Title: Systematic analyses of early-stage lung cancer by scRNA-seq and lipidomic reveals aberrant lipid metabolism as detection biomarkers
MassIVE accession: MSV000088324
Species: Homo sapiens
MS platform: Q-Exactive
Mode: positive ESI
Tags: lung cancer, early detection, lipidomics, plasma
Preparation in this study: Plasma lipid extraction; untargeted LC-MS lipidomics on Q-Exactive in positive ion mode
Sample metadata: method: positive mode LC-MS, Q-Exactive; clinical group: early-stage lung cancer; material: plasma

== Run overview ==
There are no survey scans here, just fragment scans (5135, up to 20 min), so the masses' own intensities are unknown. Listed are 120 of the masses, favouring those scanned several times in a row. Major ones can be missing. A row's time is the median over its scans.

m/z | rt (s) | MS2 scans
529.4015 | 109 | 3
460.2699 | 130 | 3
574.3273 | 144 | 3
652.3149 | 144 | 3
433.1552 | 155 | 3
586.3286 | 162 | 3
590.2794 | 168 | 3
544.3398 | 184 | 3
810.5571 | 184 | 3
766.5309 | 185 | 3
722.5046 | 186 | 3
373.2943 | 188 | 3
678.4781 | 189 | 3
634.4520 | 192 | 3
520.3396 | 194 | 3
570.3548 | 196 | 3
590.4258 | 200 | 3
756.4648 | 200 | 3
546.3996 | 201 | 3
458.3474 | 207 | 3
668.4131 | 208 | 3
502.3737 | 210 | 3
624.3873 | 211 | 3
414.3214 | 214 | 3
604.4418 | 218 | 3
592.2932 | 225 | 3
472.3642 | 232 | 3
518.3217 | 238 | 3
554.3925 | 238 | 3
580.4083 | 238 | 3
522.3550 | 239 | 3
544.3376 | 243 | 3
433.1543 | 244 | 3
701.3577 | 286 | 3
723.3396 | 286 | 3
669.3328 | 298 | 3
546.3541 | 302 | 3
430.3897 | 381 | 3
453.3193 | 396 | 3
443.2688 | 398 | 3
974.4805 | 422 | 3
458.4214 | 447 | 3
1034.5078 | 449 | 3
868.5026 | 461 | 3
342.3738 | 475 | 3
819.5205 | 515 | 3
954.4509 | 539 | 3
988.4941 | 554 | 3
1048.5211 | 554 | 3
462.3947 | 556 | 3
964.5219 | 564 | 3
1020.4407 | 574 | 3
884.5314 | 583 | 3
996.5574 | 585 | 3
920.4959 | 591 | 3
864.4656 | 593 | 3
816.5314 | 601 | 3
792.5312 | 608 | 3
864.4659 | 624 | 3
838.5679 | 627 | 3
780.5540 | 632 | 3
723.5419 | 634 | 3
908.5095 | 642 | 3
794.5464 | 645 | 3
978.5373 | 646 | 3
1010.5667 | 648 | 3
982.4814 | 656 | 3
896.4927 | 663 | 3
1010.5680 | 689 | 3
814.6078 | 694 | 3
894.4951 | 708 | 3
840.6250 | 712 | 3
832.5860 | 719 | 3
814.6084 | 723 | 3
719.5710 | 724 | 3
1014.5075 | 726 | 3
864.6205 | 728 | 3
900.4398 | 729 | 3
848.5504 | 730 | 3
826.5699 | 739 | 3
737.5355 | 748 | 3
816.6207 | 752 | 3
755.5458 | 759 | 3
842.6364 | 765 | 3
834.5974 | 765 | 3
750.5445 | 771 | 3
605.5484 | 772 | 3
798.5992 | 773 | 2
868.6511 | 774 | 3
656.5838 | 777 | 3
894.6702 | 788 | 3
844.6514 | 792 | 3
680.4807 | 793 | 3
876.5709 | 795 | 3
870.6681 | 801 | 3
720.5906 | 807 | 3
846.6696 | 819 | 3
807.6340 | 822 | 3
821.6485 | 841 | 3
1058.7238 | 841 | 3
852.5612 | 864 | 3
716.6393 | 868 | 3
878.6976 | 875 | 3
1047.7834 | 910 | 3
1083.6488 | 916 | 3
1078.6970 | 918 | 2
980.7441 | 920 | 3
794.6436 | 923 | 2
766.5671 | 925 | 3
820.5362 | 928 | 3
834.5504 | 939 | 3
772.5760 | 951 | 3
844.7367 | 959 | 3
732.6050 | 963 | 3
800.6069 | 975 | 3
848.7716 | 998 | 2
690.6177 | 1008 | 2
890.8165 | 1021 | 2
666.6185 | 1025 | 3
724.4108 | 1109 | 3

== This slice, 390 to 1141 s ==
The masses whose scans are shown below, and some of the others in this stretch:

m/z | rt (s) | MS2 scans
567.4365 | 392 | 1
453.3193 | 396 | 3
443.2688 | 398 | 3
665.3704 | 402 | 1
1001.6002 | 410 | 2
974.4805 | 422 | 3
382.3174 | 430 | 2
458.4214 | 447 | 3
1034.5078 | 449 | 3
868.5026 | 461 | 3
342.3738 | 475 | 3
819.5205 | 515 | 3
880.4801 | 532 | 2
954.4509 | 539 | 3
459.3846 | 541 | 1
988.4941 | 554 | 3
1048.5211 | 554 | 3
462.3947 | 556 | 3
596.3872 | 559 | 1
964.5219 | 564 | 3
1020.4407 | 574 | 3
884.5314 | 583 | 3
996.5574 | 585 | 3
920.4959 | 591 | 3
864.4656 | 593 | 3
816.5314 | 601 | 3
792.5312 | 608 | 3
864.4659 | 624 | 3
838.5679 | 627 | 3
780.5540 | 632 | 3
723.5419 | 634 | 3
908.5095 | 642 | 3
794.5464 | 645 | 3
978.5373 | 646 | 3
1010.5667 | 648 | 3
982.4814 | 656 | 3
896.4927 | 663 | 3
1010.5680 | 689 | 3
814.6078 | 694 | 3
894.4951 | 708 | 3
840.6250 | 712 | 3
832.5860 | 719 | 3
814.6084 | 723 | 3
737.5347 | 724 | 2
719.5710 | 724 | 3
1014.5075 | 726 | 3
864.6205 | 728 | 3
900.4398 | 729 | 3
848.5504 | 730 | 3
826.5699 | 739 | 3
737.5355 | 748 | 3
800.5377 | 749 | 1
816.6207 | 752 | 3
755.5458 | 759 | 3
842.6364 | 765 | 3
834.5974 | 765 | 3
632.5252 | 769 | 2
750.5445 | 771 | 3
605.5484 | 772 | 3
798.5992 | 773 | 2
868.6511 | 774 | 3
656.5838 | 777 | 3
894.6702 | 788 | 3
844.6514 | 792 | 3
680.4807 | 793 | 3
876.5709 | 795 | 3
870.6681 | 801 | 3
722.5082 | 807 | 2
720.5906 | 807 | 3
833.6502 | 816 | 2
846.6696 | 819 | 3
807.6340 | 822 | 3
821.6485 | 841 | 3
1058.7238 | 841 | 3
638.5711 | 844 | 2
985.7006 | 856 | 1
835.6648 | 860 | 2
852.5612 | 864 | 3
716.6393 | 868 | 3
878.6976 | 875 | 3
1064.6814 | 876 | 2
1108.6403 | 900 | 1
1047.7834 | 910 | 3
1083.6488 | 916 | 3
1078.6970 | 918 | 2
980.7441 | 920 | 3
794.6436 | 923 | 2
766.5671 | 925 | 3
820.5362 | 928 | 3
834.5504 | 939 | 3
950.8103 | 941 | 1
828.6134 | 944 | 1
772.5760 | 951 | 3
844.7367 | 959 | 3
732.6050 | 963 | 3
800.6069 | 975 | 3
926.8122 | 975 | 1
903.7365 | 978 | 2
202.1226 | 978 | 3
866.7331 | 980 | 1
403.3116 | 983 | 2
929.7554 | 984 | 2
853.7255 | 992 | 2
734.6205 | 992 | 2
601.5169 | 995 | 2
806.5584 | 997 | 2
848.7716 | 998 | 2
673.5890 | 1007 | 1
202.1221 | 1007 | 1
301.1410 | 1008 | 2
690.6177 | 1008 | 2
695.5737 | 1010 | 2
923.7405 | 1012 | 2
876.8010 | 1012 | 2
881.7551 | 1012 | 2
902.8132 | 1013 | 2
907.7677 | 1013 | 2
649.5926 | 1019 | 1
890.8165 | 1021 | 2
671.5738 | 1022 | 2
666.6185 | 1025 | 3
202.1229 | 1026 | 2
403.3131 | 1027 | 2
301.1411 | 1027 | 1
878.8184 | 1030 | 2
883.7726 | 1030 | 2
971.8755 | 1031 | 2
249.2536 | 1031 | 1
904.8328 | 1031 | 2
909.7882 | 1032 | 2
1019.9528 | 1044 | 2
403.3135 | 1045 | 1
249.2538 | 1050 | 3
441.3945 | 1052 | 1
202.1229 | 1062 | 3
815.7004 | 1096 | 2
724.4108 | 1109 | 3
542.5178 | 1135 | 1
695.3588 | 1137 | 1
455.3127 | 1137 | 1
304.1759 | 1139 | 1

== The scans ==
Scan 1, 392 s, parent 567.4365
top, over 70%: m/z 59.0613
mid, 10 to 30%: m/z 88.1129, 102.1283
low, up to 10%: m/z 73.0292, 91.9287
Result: Small ions: 102.1283 C6H16N+, 88.1129 C5H14N+, 73.0292 C3H5O2+, 59.0613 C2H7N2+. Ranked ion formulas (unconfirmed): C32H59N2O6+ 0.33. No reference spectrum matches.

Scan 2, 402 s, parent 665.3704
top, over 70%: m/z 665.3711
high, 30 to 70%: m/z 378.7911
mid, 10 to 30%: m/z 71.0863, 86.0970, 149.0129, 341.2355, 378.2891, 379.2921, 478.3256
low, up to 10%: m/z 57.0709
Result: Small ions: 86.0970 C5H12N+, 71.0863 C5H11+, 57.0709 C4H9+. Formula: undetermined. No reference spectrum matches.

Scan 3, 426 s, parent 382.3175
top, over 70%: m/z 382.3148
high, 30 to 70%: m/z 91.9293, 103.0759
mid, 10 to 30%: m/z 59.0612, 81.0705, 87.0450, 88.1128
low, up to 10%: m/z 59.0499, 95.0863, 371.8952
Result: Small ions: 95.0863 C7H11+, 88.1128 C5H14N+, 87.0450 C4H7O2+, 81.0705 C6H9+, 59.0612 C2H7N2+, 59.0499 C3H7O+. Formula: undetermined. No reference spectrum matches.

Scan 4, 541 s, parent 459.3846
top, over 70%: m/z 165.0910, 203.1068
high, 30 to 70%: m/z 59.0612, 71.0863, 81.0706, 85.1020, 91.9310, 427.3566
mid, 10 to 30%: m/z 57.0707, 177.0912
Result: Ion formula C30H51O3+; adduct and structure open. This scan alone may not settle the call. (p = 0.92).
Fragment ions: 427.3566 C29H47O2+ (CH4O lost); 203.1068 C13H15O2+; 177.0912 C11H13O2+; 165.0910 C10H13O2+; 85.1020 C6H13+; 81.0706 C6H9+; 71.0863 C5H11+; 57.0707 C4H9+

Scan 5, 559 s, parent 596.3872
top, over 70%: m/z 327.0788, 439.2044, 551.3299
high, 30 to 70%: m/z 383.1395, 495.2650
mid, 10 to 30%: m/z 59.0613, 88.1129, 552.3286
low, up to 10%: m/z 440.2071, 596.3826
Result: Mass differences fit C2H7N to 551.3299. Small ions: 88.1129 C5H14N+, 59.0613 C2H7N2+. Formula: undetermined. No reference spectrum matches.

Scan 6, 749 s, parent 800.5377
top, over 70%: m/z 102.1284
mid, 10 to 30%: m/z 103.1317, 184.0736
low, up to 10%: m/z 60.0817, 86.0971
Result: Small ions: 102.1284 C6H16N+, 86.0971 C5H12N+, 60.0817 C3H10N+. Formula: undetermined. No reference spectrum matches.

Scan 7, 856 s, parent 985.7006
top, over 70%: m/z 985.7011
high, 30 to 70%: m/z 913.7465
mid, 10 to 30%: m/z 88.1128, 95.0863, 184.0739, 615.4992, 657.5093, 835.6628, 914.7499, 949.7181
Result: Small ions: 95.0863 C7H11+, 88.1128 C5H14N+. Formula: undetermined. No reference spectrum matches.

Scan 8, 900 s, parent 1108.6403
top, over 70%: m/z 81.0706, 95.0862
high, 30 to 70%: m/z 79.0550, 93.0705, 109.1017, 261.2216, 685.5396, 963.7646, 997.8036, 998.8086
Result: Small ions: 109.1017 C8H13+, 95.0862 C7H11+, 93.0705 C7H9+, 81.0706 C6H9+, 79.0550 C6H7+. Formula: undetermined. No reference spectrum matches.

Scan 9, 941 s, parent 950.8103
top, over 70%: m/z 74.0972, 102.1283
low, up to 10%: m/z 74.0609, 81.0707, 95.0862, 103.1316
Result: Ion formula probably C61H108NO6+. This scan alone may not settle the call. (p = 0.77).
Fragment ions: 95.0862 C7H11+; 81.0707 C6H9+

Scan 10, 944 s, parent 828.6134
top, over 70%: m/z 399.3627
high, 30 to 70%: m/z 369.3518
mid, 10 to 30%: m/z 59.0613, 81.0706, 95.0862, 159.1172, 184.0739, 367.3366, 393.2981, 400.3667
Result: Small ions: 159.1172 C12H15+, 95.0862 C7H11+, 81.0706 C6H9+, 59.0613 C2H7N2+. Formula: undetermined. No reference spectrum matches.

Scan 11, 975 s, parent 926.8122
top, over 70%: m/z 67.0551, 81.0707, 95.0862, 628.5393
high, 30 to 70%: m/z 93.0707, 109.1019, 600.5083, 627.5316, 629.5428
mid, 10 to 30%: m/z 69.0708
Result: Ion formula probably C59H108NO6+. (p = 0.83).
Fragment ions: 629.5428 C40H71NO4+•; 109.1019 C8H13+; 95.0862 C7H11+; 93.0707 C7H9+; 81.0707 C6H9+; 69.0708 C5H9+; 67.0551 C5H7+

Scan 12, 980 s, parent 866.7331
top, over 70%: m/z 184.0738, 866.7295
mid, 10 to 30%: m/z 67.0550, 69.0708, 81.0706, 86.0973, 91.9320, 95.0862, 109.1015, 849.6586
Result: Small ions: 109.1015 C8H13+, 95.0862 C7H11+, 86.0973 C5H12N+, 81.0706 C6H9+, 69.0708 C5H9+, 67.0550 C5H7+. Formula: undetermined. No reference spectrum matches.

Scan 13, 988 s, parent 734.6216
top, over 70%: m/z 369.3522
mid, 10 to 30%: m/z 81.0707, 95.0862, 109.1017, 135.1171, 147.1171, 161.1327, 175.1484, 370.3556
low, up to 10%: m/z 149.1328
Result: Small ions: 149.1328 C11H17+, 147.1171 C11H15+, 135.1171 C10H15+, 109.1017 C8H13+, 95.0862 C7H11+, 81.0707 C6H9+. Formula: undetermined. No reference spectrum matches.

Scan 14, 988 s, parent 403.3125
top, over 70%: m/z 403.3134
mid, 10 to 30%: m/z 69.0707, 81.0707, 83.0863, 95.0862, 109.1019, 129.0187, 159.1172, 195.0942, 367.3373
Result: Mass differences fit HCl to 367.3373. Small ions: 159.1172 C12H15+, 109.1019 C8H13+, 95.0862 C7H11+, 83.0863 C6H11+, 81.0707 C6H9+, 69.0707 C5H9+. Ranked ion formulas (unconfirmed): C28H39N2+ 0.09. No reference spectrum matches.

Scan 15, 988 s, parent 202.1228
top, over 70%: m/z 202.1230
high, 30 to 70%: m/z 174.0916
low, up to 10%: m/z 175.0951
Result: Tentatively 6-ethoxy-2,4-dimethylquinoline, CCOc1ccc2nc(C)cc(C)c2c1 (C13H15NO, [M+H]+). (p = 0.66).
Fragment ions: 202.1230 C13H16NO+ (precursor); 174.0916 C11H12NO+ (C2H4 lost)
Structure candidates for C13H15NO [M+H]+, most likely first: 6-ethoxy-2,4-dimethylquinoline, CCOc1ccc2nc(C)cc(C)c2c1 (0.66); none of these (0.34)

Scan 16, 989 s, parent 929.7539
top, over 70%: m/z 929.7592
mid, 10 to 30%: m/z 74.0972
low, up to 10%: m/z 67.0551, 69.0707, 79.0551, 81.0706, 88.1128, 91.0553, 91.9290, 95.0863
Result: Ion formula probably C59H102NaO6+. (p = 0.78).
Fragment ions: 929.7592 C59H102NaO6+ (precursor); 95.0863 C7H11+; 91.0553 C7H7+; 81.0706 C6H9+; 79.0551 C6H7+; 69.0707 C5H9+; 67.0551 C5H7+

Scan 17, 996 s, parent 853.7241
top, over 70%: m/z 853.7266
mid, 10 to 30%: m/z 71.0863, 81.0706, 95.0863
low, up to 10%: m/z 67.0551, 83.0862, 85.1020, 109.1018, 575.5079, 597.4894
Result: Likely formula C53H98O6 ([M+Na]+, ion C53H98NaO6+). (p = 0.72).
Fragment ions: 853.7266 C53H98NaO6+ (precursor); 597.4894 C37H66NaO4+; 109.1018 C8H13+; 95.0863 C7H11+; 85.1020 C6H13+; 83.0862 C6H11+; 81.0706 C6H9+; 71.0863 C5H11+; 67.0551 C5H7+

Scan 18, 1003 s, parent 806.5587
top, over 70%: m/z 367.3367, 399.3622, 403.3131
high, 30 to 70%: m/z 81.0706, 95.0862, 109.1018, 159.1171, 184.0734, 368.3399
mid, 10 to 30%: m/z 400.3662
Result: Small ions: 159.1171 C12H15+, 109.1018 C8H13+, 95.0862 C7H11+, 81.0706 C6H9+. Formula: undetermined. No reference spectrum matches.

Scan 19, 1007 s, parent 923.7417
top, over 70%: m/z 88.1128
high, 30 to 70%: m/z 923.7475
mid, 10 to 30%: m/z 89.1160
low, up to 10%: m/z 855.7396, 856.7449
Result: Ion formula probably C57H104KO6+. Another ion of the same compound would help confirm this. Some main peaks are unassigned, so the spectrum may be mixed.

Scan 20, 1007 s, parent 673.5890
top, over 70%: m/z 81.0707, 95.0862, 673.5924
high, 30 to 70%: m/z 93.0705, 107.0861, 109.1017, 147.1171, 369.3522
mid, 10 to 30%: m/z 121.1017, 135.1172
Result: Likely the lipid CE 20:4 (C47H76O2, [M+H]+). (p = 0.84).
Fragment ions: 673.5924 C47H77O2+ (precursor); 369.3522 C27H45+; 147.1171 C11H15+; 135.1172 C10H15+; 121.1017 C9H13+; 109.1017 C8H13+; 107.0861 C8H11+; 95.0862 C7H11+; 93.0705 C7H9+; 81.0707 C6H9+

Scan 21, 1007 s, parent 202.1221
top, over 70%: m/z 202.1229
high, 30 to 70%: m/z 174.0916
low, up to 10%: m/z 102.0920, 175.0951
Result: Tentatively 6-ethoxy-2,4-dimethylquinoline, CCOc1ccc2nc(C)cc(C)c2c1 (C13H15NO, [M+H]+). (p = 0.66).
Fragment ions: 202.1229 C13H16NO+ (precursor); 174.0916 C11H12NO+ (C2H4 lost); 102.0920 C5H12NO+ (C8H4 lost)
Structure candidates for C13H15NO [M+H]+, most likely first: 6-ethoxy-2,4-dimethylquinoline, CCOc1ccc2nc(C)cc(C)c2c1 (0.66); none of these (0.34)

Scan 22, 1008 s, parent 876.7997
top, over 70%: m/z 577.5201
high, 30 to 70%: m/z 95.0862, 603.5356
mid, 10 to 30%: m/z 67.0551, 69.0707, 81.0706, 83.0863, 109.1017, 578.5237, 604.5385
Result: [M+NH4]+ of TG 52:2, C55H102O6 (rule-based lipid annotation).
Fragment ions: 603.5356 C39H71O4+; 577.5201 C37H69O4+; 109.1017 C8H13+; 95.0862 C7H11+; 83.0863 C6H11+; 81.0706 C6H9+; 69.0707 C5H9+; 67.0551 C5H7+

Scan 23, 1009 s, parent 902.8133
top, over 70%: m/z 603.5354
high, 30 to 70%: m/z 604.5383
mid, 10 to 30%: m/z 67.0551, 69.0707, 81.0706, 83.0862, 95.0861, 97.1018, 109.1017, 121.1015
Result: Lipid: TG 54:3 (C57H104O6, [M+NH4]+).
Fragment ions: 603.5354 C39H71O4+; 121.1015 C9H13+; 109.1017 C8H13+; 97.1018 C7H13+; 95.0861 C7H11+; 83.0862 C6H11+; 81.0706 C6H9+; 69.0707 C5H9+; 67.0551 C5H7+

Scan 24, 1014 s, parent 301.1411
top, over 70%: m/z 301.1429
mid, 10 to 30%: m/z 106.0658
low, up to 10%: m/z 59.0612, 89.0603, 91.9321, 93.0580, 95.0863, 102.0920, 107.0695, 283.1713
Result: Ion formula probably C16H22NaO4+. This scan alone may not settle the call.

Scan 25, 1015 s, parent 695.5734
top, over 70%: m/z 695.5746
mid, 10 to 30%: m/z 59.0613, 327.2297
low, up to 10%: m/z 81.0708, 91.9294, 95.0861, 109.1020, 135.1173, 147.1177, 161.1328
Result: Elutes with scan 20, and the two masses fit one molecule, C47H76O2, as [M+H]+ there and [M+Na]+ here. Tentatively the lipid CE 20:4 (C47H76O2, [M+Na]+). (p = 0.62).
Fragment ions: 695.5746 C47H76NaO2+ (precursor); 327.2297 C20H32NaO2+; 161.1328 C12H17+; 147.1177 C11H15+; 135.1173 C10H15+; 109.1020 C8H13+; 95.0861 C7H11+; 81.0708 C6H9+

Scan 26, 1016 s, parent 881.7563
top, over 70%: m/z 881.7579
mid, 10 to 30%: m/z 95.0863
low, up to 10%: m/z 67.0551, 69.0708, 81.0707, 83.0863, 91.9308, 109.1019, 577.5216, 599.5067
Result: Appears at about the same time as scan 22, and together they fit one molecule, C55H102O6, as [M+NH4]+ there and [M+Na]+ here. So this ion is probably C55H102NaO6+.
Fragment ions: 881.7579 C55H102NaO6+ (precursor); 109.1019 C8H13+; 95.0863 C7H11+; 83.0863 C6H11+; 81.0707 C6H9+; 69.0708 C5H9+; 67.0551 C5H7+

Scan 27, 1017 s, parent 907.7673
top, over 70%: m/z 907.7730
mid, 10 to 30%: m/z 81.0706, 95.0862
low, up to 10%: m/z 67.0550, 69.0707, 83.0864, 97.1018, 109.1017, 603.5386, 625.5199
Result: Comes out with scan 23, and the two masses fit one molecule, C57H104O6, as [M+NH4]+ there and [M+Na]+ here. So this ion is probably C57H104NaO6+.
Fragment ions: 907.7730 C57H104NaO6+ (precursor); 109.1017 C8H13+; 97.1018 C7H13+; 95.0862 C7H11+; 83.0864 C6H11+; 81.0706 C6H9+; 69.0707 C5H9+; 67.0550 C5H7+

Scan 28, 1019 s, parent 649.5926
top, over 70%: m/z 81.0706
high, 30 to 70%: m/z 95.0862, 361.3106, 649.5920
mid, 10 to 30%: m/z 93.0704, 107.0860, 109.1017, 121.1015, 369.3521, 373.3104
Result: Tentatively the lipid CE 18:2 (C45H76O2, [M+H]+). (p = 0.54).
Fragment ions: 649.5920 C45H77O2+ (precursor); 373.3104 C25H41O2+; 369.3521 C27H45+; 361.3106 C24H41O2+; 121.1015 C9H13+; 109.1017 C8H13+; 107.0860 C8H11+; 95.0862 C7H11+; 93.0704 C7H9+; 81.0706 C6H9+

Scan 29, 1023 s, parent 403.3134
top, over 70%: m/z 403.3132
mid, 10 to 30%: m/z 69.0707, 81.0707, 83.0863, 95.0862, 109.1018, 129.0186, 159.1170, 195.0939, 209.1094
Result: Small ions: 109.1018 C8H13+, 95.0862 C7H11+, 83.0863 C6H11+, 81.0707 C6H9+, 69.0707 C5H9+. Formula: undetermined. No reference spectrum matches.

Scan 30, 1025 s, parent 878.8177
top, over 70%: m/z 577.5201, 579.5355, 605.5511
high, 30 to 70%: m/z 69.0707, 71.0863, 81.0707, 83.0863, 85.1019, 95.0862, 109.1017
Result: Level 3: TG 52:1 | C55H104O6 | [M+NH4]+.
Fragment ions: 605.5511 C39H73O4+; 579.5355 C37H71O4+; 577.5201 C37H69O4+; 109.1017 C8H13+; 95.0862 C7H11+; 85.1019 C6H13+; 83.0863 C6H11+; 81.0707 C6H9+; 71.0863 C5H11+; 69.0707 C5H9+

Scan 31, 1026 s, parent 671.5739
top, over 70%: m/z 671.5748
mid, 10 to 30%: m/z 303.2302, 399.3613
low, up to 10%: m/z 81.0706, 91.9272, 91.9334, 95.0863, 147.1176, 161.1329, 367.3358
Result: Elutes with scan 28, and the two masses fit one molecule, C45H76O2, as [M+H]+ there and [M+Na]+ here. So this ion is probably C45H76NaO2+.
Fragment ions: 671.5748 C45H76NaO2+ (precursor); 303.2302 C18H32NaO2+; 161.1329 C12H17+; 147.1176 C11H15+; 95.0863 C7H11+; 81.0706 C6H9+

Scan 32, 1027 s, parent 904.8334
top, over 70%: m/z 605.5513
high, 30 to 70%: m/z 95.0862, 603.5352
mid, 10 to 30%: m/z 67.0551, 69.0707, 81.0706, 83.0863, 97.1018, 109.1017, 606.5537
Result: triacylglycerol; TG 54:2; C57H106O6; [M+NH4]+. Only the total of carbons and double bonds is known.
Fragment ions: 605.5513 C39H73O4+; 603.5352 C39H71O4+; 109.1017 C8H13+; 97.1018 C7H13+; 95.0862 C7H11+; 83.0863 C6H11+; 81.0706 C6H9+; 69.0707 C5H9+; 67.0551 C5H7+

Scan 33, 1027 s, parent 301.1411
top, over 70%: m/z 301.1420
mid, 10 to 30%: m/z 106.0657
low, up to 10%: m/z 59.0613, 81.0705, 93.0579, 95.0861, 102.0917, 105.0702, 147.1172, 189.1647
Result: Ion formula probably C16H22NaO4+.

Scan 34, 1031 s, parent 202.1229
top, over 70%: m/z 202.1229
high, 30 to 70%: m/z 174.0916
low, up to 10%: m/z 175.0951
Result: Tentatively 6-ethoxy-2,4-dimethylquinoline, CCOc1ccc2nc(C)cc(C)c2c1 (C13H15NO, [M+H]+). (p = 0.67).
Fragment ions: 202.1229 C13H16NO+ (precursor); 174.0916 C11H12NO+ (C2H4 lost)
Structure candidates for C13H15NO [M+H]+, most likely first: 6-ethoxy-2,4-dimethylquinoline, CCOc1ccc2nc(C)cc(C)c2c1 (0.67); none of these (0.33)

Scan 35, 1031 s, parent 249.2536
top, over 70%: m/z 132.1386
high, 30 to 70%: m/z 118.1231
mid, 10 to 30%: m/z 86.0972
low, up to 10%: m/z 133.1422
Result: Small ions: 132.1386 C7H18NO+, 118.1231 C6H16NO+. Formula: undetermined. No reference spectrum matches.

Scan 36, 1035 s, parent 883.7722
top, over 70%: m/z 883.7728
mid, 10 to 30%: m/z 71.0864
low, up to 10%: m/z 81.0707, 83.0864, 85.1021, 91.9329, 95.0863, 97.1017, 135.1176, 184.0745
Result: Elutes with scan 30, and together they fit one molecule, C55H104O6, as [M+NH4]+ there and [M+Na]+ here. From this scan alone: Small ions: 135.1176 C10H15+, 97.1017 C7H13+, 95.0863 C7H11+, 85.1021 C6H13+, 83.0864 C6H11+, 81.0707 C6H9+, 71.0864 C5H11+. Formula: undetermined. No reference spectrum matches.

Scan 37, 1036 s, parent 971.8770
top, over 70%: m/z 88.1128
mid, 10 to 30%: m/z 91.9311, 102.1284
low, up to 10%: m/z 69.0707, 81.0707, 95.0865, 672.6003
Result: Ion formula probably C62H116NO6+. The selected precursor is its M+1 isotope peak. (p = 0.88)

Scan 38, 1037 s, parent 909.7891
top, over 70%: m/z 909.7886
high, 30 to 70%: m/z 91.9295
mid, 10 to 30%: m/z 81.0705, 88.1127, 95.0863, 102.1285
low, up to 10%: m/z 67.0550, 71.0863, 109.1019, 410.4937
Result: Elutes with scan 32, and the two masses fit one molecule, C57H106O6, as [M+NH4]+ there and [M+Na]+ here. Without that clue: Ion formula probably C59H105O6+. This scan alone may not settle the call.

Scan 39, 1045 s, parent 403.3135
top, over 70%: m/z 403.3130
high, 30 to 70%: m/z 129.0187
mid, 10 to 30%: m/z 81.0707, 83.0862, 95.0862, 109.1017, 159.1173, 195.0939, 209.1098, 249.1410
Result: Small ions: 159.1173 C12H15+, 109.1017 C8H13+, 95.0862 C7H11+, 83.0862 C6H11+, 81.0707 C6H9+. Formula: undetermined. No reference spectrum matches.

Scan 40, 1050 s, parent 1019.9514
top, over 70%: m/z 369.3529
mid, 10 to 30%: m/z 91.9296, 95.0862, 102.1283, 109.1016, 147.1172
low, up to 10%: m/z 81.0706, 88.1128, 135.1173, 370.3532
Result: [M+H]+ of C72H122O2; probably CC(C)CCCC(C)C1CCC2C3CC=C4CC(CCCCCCCCC=CCCCCCCCC(=O)OC5CCC6(C)C(=CCC7C6CCC6(C)C(C(C)CCCC(C)C)CCC76)C5)CCC4(C)C3CCC12C or a near isomer. (p = 0.70).
Fragment ions: 369.3529 C27H45+; 147.1172 C11H15+; 135.1173 C10H15+; 109.1016 C8H13+; 95.0862 C7H11+; 81.0706 C6H9+

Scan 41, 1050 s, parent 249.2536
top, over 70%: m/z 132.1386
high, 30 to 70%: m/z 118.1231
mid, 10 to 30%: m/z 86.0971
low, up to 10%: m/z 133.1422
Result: Small ions: 132.1386 C7H18NO+, 118.1231 C6H16NO+. Formula: undetermined. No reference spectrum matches.

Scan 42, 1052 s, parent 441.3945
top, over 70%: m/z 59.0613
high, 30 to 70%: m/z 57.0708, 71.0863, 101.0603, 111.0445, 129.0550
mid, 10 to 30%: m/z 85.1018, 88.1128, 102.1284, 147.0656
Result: Likely formula C27H52O4 ([M+H]+, ion C27H53O4+). (p = 0.90).
Fragment ions: 147.0656 C6H11O4+; 129.0550 C6H9O3+; 111.0445 C6H7O2+; 101.0603 C5H9O2+; 85.1018 C6H13+; 71.0863 C5H11+; 57.0708 C4H9+
Structure candidates for C27H52O4 [M+H]+, most likely first: CCCCCCCCCCCCCOC(=O)CCCCC(=O)OCCCCCCCC (in silico) (0.14); none of these (0.86)

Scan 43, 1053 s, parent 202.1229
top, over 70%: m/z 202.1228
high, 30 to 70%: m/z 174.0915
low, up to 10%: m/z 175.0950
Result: Tentatively 6-ethoxy-2,4-dimethylquinoline, CCOc1ccc2nc(C)cc(C)c2c1 (C13H15NO, [M+H]+). (p = 0.67). Likely class: Quinolines and derivatives.
Fragment ions: 202.1228 C13H16NO+ (precursor); 174.0915 C11H12NO+ (C2H4 lost)
Structure candidates for C13H15NO [M+H]+, most likely first: 6-ethoxy-2,4-dimethylquinoline, CCOc1ccc2nc(C)cc(C)c2c1 (0.67); none of these (0.33)

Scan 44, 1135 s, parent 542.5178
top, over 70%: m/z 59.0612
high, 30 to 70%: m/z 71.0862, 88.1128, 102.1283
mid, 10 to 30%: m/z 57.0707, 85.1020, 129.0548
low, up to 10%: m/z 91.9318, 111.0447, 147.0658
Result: Small ions: 102.1283 C6H16N+, 88.1128 C5H14N+, 85.1020 C6H13+, 71.0862 C5H11+, 59.0612 C2H7N2+, 57.0707 C4H9+. Formula: undetermined. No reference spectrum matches.

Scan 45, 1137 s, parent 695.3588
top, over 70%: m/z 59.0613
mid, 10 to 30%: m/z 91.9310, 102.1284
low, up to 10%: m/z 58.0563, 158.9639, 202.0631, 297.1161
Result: Small ions: 102.1284 C6H16N+, 59.0613 C2H7N2+. Formula: undetermined. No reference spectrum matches.

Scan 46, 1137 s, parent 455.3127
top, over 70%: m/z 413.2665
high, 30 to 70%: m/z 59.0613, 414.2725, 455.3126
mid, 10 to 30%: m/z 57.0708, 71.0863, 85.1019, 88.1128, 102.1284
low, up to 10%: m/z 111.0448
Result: Ion formula probably C27H44NaO4+. (p = 0.58).
Fragment ions: 455.3126 C27H44NaO4+ (precursor); 413.2665 C24H38NaO4+ (C3H6 lost); 111.0448 C6H7O2+; 85.1019 C6H13+; 71.0863 C5H11+; 57.0708 C4H9+
Structure candidates for C27H44O4 [M+Na]+, most likely first: 1-O-hexadecyl 2-O-propan-2-yl benzene-1,2-dicarboxylate, CCCCCCCCCCCCCCCCOC(=O)c1ccccc1C(=O)OC(C)C (0.29); none of these (0.71)

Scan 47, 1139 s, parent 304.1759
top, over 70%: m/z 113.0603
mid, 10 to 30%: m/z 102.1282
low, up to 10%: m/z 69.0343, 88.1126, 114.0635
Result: Tentatively C=C(C)C(=O)OCCOCCOCCOC(=O)C(=C)C (C14H22O6, [M+NH4]+). (p = 0.51).
Fragment ions: 113.0603 C6H9O2+ (C8H17NO4 lost); 69.0343 C4H5O+
Structure candidates for C14H22O6 [M+NH4]+, most likely first: C=C(C)C(=O)OCCOCCOCCOC(=O)C(=C)C (0.51); none of these (0.49)

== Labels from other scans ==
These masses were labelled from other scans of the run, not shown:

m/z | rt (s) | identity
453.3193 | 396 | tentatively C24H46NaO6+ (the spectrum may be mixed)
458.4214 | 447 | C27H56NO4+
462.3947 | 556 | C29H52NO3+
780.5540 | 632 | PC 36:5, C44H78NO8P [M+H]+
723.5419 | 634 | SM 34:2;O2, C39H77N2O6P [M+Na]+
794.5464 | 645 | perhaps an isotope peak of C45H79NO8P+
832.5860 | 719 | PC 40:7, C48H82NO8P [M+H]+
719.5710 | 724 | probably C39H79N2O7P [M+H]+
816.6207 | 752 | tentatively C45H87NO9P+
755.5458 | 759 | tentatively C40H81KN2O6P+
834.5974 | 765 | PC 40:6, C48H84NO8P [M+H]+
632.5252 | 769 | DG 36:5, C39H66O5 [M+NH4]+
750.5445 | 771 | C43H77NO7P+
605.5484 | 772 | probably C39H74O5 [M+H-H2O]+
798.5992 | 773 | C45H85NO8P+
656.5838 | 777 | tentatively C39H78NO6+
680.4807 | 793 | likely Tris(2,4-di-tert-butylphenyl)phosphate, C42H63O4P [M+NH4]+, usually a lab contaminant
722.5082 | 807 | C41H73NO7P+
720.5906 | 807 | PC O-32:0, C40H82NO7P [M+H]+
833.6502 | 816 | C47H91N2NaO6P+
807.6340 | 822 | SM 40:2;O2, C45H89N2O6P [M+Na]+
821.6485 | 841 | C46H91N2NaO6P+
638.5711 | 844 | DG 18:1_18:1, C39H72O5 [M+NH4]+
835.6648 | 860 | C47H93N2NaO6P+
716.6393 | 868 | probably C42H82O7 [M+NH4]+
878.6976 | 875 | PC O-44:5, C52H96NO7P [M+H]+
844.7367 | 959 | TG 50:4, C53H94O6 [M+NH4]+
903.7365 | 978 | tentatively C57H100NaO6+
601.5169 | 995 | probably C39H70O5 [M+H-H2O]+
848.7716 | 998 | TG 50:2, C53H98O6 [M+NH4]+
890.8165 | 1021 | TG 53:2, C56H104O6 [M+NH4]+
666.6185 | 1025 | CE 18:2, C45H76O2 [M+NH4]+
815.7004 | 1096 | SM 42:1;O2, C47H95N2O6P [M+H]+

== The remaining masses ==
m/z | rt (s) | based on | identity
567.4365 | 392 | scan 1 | not assigned
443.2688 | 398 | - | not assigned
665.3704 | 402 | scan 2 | not assigned
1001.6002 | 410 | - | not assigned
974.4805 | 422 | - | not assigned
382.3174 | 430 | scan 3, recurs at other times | not assigned (perhaps background, or a peak's tail)
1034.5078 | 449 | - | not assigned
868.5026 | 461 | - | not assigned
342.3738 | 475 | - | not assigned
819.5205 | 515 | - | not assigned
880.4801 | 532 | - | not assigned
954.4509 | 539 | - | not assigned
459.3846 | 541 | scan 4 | probably C30H51O3+
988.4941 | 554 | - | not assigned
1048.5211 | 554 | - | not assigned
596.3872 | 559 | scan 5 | not assigned
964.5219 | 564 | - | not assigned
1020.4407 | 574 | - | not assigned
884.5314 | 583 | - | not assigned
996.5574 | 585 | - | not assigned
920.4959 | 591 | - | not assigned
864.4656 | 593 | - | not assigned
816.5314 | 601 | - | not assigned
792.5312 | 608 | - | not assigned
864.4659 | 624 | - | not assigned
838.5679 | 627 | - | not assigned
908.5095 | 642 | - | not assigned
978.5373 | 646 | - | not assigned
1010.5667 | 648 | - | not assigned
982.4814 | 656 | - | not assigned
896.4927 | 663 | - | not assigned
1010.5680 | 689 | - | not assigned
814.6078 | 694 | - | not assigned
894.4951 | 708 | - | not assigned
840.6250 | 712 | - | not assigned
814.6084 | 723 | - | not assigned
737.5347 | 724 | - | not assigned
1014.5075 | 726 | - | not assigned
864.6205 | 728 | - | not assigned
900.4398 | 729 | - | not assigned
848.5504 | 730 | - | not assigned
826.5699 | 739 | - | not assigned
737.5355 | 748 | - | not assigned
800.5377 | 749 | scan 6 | not assigned
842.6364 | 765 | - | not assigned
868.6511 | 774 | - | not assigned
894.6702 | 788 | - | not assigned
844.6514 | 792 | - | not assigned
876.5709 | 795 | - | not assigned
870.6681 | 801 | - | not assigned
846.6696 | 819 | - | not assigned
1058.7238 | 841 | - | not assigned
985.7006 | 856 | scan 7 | not assigned
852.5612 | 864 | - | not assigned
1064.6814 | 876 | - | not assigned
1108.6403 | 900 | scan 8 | not assigned
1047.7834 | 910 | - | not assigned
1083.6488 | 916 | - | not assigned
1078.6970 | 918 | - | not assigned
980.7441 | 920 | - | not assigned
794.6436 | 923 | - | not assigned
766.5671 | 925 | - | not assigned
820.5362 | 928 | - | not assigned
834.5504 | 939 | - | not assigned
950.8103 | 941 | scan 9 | tentatively C61H108NO6+
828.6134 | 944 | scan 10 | not assigned
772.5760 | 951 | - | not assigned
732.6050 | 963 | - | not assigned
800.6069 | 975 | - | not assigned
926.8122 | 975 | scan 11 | tentatively C59H108NO6+
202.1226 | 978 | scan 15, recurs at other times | tentatively 6-ethoxy-2,4-dimethylquinoline, C13H15NO [M+H]+ (perhaps background, or a peak's tail)
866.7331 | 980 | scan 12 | not assigned
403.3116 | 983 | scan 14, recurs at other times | not assigned (perhaps background, or a peak's tail)
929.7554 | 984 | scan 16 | tentatively C59H102NaO6+
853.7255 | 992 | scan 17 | probably C53H98O6 [M+Na]+
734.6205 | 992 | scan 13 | not assigned
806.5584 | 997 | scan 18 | not assigned
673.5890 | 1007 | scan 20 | likely CE 20:4, C47H76O2 [M+H]+
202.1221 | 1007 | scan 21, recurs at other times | tentatively 6-ethoxy-2,4-dimethylquinoline, C13H15NO [M+H]+ (perhaps background, or a peak's tail)
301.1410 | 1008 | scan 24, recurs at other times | tentatively C16H22NaO4+ (perhaps background, or a peak's tail)
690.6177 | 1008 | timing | probably [M+NH4]+ of the molecule that gives 673.5890 (likely CE 20:4)
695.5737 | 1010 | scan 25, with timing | probably [M+Na]+ of the molecule that gives 673.5890 (likely CE 20:4)
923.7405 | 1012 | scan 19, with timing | probably [M+K]+ of the molecule that gives 902.8132 (TG 54:3)
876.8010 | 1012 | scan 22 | TG 52:2, C55H102O6 [M+NH4]+
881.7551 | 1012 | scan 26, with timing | probably [M+Na]+ of the molecule that gives 876.8010 (TG 52:2)
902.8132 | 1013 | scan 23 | TG 54:3, C57H104O6 [M+NH4]+
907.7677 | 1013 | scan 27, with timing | probably [M+Na]+ of the molecule that gives 902.8132 (TG 54:3)
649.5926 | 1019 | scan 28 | tentatively CE 18:2, C45H76O2 [M+H]+
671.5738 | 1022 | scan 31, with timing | probably [M+Na]+ of the molecule that gives 666.6185 (CE 18:2)
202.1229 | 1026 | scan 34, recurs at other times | tentatively 6-ethoxy-2,4-dimethylquinoline, C13H15NO [M+H]+ (perhaps background, or a peak's tail)
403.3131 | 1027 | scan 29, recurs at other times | not assigned (perhaps background, or a peak's tail)
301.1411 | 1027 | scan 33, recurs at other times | tentatively C16H22NaO4+ (perhaps background, or a peak's tail)
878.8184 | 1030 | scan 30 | TG 52:1, C55H104O6 [M+NH4]+
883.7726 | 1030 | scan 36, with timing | probably [M+Na]+ of the molecule that gives 878.8184 (TG 52:1)
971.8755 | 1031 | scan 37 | perhaps an isotope peak of C62H116NO6+
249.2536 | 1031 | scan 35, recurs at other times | not assigned (perhaps background, or a peak's tail)
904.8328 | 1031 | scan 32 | TG 54:2, C57H106O6 [M+NH4]+
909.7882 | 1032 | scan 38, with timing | tentatively C59H105O6+, though it may just be [M+Na]+ of the molecule that gives 904.8328 (TG 54:2)
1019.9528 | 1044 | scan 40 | likely CC(C)CCCC(C)C1CCC2C3CC=C4CC(CCCCCCCCC=CCCCCCCCC(=O)OC5CCC6(C)C(=CCC7C6CCC6(C)C(C(C)CCCC(C)C)CCC76)C5)CCC4(C)C3CCC12C or an isomer, C72H122O2 [M+H]+
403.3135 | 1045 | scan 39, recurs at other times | not assigned (perhaps background, or a peak's tail)
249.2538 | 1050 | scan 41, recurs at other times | not assigned (perhaps background, or a peak's tail)
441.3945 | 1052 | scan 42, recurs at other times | probably C27H52O4 [M+H]+ (perhaps background, or a peak's tail)
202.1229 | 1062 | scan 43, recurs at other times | tentatively 6-ethoxy-2,4-dimethylquinoline, C13H15NO [M+H]+ (perhaps background, or a peak's tail)
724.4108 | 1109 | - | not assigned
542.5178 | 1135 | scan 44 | not assigned
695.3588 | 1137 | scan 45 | not assigned
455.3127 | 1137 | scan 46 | tentatively C27H44NaO4+
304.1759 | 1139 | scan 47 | tentatively C=C(C)C(=O)OCCOCCOCCOC(=O)C(=C)C, C14H22O6 [M+NH4]+, usually a lab contaminant

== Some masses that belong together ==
- At 1007 s, 3 masses probably come from one molecule, likely CE 20:4 (C47H76O2): 673.5890 [M+H]+, 695.5737 [M+Na]+ and 690.6177 [M+NH4]+.
- At 1012 s, 2 masses probably come from one molecule, TG 52:2 (C55H102O6): 876.8010 [M+NH4]+ and 881.7551 [M+Na]+.
- At 1013 s, 3 masses probably come from one molecule, TG 54:3 (C57H104O6): 902.8132 [M+NH4]+, 907.7677 [M+Na]+ and 923.7405 [M+K]+.
- At 1025 s, 2 masses probably come from one molecule, CE 18:2 (C45H76O2): 666.6185 [M+NH4]+ and 671.5738 [M+Na]+.
- At 1030 s, 2 masses probably come from one molecule, TG 52:1 (C55H104O6): 878.8184 [M+NH4]+ and 883.7726 [M+Na]+.